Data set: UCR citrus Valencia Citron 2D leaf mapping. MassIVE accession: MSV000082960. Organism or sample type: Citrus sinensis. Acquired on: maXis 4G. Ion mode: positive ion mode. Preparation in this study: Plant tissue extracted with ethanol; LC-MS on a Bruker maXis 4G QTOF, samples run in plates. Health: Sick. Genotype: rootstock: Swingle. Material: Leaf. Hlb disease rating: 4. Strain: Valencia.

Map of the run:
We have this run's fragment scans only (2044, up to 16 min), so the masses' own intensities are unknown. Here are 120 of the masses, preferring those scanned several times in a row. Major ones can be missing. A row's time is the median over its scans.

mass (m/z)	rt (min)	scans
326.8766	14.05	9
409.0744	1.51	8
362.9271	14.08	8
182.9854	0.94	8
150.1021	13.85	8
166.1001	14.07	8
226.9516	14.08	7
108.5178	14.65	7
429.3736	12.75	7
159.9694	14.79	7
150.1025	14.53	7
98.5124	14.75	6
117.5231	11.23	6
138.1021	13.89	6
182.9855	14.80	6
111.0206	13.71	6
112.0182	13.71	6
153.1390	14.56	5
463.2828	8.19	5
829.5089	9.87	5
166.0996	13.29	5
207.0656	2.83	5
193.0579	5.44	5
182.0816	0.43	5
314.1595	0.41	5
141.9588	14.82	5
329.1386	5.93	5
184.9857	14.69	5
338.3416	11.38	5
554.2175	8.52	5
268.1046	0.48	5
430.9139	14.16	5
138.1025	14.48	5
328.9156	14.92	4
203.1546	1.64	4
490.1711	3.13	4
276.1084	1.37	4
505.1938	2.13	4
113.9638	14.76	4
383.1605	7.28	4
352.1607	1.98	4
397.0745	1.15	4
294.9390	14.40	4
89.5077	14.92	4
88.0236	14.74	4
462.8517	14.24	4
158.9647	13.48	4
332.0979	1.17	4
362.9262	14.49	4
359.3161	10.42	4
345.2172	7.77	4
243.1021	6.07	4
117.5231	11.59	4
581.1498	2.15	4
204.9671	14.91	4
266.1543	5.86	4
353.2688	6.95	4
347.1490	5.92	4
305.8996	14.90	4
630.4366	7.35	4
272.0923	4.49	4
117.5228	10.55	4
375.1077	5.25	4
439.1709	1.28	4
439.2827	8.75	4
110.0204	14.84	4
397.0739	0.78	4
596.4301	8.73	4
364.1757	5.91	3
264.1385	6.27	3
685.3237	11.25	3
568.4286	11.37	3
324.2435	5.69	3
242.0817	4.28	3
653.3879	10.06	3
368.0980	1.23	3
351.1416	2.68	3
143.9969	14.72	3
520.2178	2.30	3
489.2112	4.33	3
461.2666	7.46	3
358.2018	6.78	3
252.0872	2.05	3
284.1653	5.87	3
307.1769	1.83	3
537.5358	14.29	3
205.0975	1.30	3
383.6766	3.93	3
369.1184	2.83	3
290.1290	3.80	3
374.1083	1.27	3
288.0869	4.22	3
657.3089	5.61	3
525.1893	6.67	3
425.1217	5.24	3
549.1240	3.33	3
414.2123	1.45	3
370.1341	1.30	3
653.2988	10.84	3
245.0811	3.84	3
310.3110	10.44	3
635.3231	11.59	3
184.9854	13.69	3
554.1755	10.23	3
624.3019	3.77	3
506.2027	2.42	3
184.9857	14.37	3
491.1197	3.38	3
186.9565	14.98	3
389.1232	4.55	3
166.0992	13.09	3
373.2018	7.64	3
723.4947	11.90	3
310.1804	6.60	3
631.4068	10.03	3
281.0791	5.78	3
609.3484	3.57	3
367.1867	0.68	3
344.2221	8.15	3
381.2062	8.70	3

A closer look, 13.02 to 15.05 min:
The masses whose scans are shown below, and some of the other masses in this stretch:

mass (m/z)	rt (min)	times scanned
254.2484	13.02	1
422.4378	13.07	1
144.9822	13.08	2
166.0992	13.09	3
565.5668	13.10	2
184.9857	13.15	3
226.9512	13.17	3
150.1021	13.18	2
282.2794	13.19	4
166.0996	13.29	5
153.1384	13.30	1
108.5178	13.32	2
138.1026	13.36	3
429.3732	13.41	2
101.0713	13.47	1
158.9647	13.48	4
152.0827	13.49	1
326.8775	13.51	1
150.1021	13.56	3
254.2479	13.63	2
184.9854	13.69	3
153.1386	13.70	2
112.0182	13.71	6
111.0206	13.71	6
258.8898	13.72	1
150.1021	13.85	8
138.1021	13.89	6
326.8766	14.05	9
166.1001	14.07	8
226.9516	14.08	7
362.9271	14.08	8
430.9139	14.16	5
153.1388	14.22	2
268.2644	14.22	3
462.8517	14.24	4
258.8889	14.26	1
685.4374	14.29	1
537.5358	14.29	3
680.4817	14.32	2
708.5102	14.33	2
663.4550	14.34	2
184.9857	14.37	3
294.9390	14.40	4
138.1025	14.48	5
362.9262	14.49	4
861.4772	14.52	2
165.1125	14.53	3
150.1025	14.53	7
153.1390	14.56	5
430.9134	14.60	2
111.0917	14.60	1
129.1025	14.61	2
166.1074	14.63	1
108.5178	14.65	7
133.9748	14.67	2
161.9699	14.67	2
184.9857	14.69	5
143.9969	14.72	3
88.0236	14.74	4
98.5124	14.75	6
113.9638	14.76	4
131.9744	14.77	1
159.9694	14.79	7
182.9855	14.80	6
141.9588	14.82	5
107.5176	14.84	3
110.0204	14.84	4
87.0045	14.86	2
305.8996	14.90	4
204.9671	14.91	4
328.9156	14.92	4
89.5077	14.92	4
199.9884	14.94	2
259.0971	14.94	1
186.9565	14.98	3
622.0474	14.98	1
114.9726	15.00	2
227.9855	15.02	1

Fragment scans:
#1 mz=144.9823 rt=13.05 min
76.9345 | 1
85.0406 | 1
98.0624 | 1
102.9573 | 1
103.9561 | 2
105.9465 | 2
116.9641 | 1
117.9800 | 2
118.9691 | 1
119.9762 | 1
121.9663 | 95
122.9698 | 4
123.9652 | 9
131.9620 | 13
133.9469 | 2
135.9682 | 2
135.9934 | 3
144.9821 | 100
Reads as inorganic or metal-containing ion. Estimated probability 0.80.

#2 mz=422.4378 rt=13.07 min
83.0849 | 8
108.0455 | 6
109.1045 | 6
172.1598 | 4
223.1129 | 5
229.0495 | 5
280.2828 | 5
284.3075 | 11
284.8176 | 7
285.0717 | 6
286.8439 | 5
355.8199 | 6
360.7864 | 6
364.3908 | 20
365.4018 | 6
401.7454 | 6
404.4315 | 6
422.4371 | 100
Best ion formula, uncertain: C28H56NO+. A better scan would help confirm this.

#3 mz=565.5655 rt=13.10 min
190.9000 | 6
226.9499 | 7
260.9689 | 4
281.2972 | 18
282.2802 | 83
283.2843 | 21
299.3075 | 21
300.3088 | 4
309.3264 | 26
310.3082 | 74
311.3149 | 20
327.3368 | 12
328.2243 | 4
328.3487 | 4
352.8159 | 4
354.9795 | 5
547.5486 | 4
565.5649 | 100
The ion is C36H73N2O2+. A better scan would help confirm this.

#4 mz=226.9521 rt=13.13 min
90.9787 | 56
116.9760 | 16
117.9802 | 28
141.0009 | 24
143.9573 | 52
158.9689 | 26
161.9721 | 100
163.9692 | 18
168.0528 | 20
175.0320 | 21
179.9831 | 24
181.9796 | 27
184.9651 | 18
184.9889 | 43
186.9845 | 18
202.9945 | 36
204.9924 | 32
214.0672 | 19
Reads as salt cluster ion. Estimated probability 0.80.

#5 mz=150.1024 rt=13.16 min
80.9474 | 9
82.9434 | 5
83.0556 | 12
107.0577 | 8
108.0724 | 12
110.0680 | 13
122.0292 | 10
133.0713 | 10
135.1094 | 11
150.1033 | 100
Best ion formula, uncertain: C8H12N3+. A better scan would help confirm this.

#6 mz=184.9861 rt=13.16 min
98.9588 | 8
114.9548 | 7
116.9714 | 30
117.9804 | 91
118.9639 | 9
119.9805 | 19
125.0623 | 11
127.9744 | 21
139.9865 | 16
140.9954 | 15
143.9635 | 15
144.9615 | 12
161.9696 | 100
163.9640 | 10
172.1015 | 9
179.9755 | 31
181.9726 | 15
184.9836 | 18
Reads as inorganic or metal-containing ion. Estimated probability 0.80.

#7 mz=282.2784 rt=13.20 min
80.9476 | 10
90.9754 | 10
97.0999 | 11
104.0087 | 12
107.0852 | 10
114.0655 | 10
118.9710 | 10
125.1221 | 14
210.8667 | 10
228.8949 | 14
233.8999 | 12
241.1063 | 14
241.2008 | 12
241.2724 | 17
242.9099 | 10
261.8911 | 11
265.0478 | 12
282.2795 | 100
Best ion formula, uncertain: C18H36NO+. A better scan would help confirm this.

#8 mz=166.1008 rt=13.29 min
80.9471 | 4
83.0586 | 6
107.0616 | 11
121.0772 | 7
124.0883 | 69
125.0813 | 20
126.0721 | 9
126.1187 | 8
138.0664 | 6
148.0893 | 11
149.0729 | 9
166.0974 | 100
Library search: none. No formula scored well. Precursor loses H2O to 148.0893.

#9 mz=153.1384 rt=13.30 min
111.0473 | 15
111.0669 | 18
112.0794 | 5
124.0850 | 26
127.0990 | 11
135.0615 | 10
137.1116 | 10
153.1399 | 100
Best ion formula, uncertain: C9H17N2+. A better scan would help confirm this.

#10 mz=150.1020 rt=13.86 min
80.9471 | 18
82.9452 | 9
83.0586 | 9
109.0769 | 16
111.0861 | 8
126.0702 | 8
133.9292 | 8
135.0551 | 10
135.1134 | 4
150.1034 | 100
Best ion formula, uncertain: C8H12N3+. A better scan would help confirm this.

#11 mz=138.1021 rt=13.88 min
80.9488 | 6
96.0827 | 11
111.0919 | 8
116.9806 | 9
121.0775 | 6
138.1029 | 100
Best ion formula, uncertain: C7H12N3+. A better scan would help confirm this.

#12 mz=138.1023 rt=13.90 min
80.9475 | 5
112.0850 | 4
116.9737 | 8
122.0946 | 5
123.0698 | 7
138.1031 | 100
Best ion formula, uncertain: C7H12N3+. A better scan would help confirm this.

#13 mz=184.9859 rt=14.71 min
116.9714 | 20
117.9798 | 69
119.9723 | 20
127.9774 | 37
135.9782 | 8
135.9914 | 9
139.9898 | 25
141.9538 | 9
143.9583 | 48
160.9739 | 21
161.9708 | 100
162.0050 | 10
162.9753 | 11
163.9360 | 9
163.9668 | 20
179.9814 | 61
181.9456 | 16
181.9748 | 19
Reads as inorganic or metal-containing ion. Estimated probability 0.80.

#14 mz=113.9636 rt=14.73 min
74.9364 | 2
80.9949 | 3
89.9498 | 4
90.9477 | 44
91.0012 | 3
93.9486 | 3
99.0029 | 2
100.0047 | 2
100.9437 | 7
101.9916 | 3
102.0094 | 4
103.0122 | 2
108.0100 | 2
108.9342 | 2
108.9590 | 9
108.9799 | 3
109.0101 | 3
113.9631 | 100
Reads as inorganic or metal-containing ion. Estimated probability 0.80.

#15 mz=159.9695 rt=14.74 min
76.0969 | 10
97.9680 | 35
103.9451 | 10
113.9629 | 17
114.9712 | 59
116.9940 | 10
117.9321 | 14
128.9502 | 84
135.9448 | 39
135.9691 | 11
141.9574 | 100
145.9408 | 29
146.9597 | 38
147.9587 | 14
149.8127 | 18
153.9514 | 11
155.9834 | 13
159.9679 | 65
Reads as inorganic or metal-containing ion. Estimated probability 0.80.

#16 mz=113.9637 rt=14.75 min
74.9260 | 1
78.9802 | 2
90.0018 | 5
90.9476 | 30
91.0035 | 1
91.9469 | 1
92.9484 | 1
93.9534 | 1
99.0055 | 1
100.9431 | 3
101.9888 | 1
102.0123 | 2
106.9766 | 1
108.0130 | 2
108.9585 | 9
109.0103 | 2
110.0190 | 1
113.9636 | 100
Reads as inorganic or metal-containing ion. Estimated probability 0.80.

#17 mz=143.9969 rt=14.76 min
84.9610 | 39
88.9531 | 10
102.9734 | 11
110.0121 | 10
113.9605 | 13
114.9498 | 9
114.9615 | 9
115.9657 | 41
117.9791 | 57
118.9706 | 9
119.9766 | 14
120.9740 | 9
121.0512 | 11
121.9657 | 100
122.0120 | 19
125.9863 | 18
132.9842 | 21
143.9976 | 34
Reads as inorganic or metal-containing ion. Estimated probability 0.80.

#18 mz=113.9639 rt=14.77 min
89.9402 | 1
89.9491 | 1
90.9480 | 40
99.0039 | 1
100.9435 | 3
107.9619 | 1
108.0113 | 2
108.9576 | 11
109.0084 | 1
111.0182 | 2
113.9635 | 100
Reads as inorganic or metal-containing ion. Estimated probability 0.80.

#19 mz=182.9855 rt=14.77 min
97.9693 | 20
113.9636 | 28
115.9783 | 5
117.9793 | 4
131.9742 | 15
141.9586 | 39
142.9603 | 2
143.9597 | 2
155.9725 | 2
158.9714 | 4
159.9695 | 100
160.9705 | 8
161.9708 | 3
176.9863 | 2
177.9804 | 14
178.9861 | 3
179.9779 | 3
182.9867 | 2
Reads as inorganic or metal-containing ion. Estimated probability 0.80.

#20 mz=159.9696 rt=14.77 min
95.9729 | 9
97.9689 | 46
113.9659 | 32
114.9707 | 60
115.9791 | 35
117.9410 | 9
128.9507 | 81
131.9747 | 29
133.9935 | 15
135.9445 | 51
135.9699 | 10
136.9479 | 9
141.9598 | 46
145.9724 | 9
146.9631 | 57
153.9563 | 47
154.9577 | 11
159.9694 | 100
Reads as inorganic or metal-containing ion. Estimated probability 0.80.

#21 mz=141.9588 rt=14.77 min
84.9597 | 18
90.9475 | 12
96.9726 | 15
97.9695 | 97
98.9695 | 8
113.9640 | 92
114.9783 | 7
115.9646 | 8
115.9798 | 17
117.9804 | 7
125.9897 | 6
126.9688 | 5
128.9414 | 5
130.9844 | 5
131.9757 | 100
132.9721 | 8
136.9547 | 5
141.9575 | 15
Reads as inorganic or metal-containing ion. Estimated probability 0.80.

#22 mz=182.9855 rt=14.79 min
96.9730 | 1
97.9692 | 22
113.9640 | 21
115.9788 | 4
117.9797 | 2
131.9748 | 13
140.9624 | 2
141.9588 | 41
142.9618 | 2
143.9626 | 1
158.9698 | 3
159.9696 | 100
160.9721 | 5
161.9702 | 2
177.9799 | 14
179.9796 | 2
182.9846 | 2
Reads as inorganic or metal-containing ion. Estimated probability 0.80.

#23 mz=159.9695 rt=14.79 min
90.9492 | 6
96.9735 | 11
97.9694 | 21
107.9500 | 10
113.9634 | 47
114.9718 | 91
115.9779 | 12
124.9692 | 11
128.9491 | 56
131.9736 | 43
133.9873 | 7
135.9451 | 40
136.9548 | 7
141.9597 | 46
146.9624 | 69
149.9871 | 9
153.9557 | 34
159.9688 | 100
Reads as inorganic or metal-containing ion. Estimated probability 0.80.

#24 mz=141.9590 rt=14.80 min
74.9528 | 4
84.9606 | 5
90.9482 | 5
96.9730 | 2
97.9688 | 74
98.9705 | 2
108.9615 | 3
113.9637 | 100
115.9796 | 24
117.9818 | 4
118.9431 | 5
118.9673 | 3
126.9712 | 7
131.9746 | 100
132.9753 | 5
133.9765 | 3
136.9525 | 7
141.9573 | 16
Reads as inorganic or metal-containing ion. Estimated probability 0.80.

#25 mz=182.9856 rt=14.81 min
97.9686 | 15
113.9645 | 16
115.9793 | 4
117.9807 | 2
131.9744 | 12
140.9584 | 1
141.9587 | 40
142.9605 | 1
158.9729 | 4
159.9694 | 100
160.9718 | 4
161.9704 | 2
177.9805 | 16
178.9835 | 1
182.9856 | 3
Reads as inorganic or metal-containing ion. Estimated probability 0.80.

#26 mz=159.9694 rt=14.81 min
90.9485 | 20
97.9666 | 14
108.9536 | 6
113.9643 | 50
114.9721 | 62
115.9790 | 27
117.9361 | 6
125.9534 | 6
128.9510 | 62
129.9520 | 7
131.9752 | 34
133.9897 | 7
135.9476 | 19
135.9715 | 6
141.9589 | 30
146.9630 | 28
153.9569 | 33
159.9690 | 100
Reads as inorganic or metal-containing ion. Estimated probability 0.80.

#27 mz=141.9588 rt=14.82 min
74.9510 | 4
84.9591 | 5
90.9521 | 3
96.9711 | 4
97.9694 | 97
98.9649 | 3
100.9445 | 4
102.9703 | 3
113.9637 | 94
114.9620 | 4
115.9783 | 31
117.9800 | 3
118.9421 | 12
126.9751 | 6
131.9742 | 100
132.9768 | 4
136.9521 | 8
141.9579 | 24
Reads as inorganic or metal-containing ion. Estimated probability 0.80.

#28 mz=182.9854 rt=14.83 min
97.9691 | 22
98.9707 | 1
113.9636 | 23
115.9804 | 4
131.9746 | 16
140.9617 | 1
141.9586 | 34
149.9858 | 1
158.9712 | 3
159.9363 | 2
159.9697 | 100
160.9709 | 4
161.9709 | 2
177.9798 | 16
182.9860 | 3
Reads as inorganic or metal-containing ion. Estimated probability 0.80.

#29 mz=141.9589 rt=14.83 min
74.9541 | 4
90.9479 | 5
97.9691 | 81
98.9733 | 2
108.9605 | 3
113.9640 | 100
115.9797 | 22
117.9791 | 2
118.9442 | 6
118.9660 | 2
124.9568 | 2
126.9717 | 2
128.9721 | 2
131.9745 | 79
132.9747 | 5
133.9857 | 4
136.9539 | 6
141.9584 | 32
Reads as inorganic or metal-containing ion. Estimated probability 0.80.

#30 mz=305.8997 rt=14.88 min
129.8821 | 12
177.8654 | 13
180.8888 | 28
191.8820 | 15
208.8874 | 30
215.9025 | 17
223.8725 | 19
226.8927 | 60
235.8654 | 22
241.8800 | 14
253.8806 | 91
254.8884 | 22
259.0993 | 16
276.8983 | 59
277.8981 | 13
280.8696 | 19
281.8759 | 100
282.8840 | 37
Reads as inorganic or metal-containing ion. A better scan would help confirm this. Estimated probability 0.78.

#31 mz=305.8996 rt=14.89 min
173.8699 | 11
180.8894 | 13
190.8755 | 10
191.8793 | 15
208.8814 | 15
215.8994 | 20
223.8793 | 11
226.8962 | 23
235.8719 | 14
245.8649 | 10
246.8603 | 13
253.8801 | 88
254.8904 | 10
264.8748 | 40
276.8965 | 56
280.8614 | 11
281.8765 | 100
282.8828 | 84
Reads as inorganic or metal-containing ion. Estimated probability 0.80.

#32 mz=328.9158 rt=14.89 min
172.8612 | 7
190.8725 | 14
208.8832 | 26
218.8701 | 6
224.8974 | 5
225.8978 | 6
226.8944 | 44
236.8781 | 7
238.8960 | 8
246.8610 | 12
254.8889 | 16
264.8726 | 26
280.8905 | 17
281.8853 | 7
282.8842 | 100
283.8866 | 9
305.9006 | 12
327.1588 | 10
Reads as inorganic or metal-containing ion. Estimated probability 0.80.

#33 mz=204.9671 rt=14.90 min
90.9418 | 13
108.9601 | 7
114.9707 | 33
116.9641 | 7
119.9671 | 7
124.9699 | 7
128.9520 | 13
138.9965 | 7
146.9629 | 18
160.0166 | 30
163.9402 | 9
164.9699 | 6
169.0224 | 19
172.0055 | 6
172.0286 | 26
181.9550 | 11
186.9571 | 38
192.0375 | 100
Reads as inorganic or metal-containing ion. Estimated probability 0.65.

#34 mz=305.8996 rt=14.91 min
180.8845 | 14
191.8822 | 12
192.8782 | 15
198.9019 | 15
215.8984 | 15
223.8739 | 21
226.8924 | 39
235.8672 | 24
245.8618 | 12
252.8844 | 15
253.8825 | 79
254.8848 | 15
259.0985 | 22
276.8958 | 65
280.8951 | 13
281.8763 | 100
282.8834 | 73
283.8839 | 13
Reads as inorganic or metal-containing ion. A better scan would help confirm this. Estimated probability 0.78.

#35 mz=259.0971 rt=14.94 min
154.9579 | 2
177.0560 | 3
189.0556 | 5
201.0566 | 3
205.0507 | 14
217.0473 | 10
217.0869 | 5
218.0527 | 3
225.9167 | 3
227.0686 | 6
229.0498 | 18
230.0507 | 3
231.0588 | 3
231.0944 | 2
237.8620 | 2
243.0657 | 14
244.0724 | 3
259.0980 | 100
The ion is C15H15O4+. Estimated probability 1.00.
Assigned peaks:
- 189.0556: C11H9O3+ (loss of C4H6O)
- 205.0507: C11H9O4+ (loss of C4H6)
- 217.0869: C13H13O3+ (loss of C2H2O)
- 229.0498: C13H9O4+ (loss of C2H6)
- 243.0657: C14H11O4+ (loss of CH4)
- 244.0724: C14H12O4+•
- 259.0980: C15H15O4+ precursor

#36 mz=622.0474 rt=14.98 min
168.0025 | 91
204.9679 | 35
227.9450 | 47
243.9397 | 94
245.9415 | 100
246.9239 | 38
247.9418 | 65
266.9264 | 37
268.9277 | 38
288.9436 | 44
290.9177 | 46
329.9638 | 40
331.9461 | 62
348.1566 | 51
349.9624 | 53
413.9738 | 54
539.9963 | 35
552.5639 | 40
Reads as inorganic or metal-containing ion. Estimated probability 0.65.

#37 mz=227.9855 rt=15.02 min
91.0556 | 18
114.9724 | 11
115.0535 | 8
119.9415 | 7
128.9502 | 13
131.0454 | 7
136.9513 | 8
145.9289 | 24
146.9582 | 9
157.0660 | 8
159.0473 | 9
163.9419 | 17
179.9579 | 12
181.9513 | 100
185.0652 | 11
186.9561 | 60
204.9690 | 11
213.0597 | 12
Reads as inorganic or metal-containing ion. Estimated probability 0.65.

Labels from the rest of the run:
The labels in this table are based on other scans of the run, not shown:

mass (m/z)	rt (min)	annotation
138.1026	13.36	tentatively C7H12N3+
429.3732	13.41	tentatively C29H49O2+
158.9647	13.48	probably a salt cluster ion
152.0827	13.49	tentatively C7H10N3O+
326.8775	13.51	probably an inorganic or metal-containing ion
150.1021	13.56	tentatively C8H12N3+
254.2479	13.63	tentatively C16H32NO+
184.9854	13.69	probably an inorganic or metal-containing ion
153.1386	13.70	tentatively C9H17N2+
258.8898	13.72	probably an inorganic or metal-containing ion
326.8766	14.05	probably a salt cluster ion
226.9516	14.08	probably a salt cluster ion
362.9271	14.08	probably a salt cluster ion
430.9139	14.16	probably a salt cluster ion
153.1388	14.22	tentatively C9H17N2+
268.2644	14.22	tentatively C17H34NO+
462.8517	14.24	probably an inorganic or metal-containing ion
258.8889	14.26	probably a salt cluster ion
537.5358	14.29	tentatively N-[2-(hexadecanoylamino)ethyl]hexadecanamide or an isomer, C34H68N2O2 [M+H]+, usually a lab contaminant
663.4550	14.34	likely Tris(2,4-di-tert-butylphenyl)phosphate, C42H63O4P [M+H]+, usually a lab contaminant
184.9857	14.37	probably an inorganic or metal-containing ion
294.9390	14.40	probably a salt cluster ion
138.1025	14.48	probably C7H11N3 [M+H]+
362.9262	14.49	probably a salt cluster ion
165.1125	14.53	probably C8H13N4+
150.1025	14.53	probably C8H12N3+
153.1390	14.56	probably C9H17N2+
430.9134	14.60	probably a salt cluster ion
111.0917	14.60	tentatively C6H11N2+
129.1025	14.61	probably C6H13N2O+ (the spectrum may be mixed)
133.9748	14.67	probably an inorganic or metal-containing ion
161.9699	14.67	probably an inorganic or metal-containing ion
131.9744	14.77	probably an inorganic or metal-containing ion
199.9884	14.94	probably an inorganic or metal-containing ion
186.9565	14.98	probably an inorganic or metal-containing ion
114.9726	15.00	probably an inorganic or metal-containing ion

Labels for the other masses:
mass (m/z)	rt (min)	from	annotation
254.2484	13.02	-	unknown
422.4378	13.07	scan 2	tentatively C28H56NO+
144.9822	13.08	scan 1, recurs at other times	probably an inorganic or metal-containing ion (perhaps background, or a peak's tail)
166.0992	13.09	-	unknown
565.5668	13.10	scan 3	probably C36H73N2O2+
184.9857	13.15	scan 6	probably an inorganic or metal-containing ion
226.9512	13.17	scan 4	probably a salt cluster ion
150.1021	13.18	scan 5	tentatively C8H12N3+
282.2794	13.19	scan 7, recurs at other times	tentatively C18H36NO+ (perhaps background, or a peak's tail)
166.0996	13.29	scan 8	unknown
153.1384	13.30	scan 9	tentatively C9H17N2+
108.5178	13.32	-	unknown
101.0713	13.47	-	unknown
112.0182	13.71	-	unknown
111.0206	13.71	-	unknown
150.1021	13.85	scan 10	tentatively C8H12N3+
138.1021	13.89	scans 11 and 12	tentatively C7H12N3+
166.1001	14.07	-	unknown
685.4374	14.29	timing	probably [M+Na]+ of the molecule that gives 663.4550 (likely Tris(2,4-di-tert-butylphenyl)phosphate), usually a lab contaminant
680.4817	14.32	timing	probably [M+NH4]+ of the molecule that gives 663.4550 (likely Tris(2,4-di-tert-butylphenyl)phosphate), usually a lab contaminant
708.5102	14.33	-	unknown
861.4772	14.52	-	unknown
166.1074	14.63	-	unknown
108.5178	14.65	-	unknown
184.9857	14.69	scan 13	probably an inorganic or metal-containing ion
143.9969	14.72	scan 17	probably an inorganic or metal-containing ion
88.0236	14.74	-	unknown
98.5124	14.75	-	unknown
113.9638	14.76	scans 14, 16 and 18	probably an inorganic or metal-containing ion
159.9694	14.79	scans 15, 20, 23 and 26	probably an inorganic or metal-containing ion
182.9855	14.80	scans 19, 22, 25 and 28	probably an inorganic or metal-containing ion
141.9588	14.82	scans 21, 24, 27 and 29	probably an inorganic or metal-containing ion
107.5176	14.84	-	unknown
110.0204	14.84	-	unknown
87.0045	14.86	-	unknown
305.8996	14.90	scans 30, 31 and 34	probably an inorganic or metal-containing ion
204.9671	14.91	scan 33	probably an inorganic or metal-containing ion
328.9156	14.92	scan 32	probably an inorganic or metal-containing ion
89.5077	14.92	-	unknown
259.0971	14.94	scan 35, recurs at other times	C15H15O4+ (perhaps background, or a peak's tail)
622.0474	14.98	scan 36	probably an inorganic or metal-containing ion
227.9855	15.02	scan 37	probably an inorganic or metal-containing ion

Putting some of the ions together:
- At 14.34 min, 3 masses probably come from one molecule, likely Tris(2,4-di-tert-butylphenyl)phosphate (C42H63O4P), usually a lab contaminant: 663.4550 [M+H]+, 685.4374 [M+Na]+ and 680.4817 [M+NH4]+.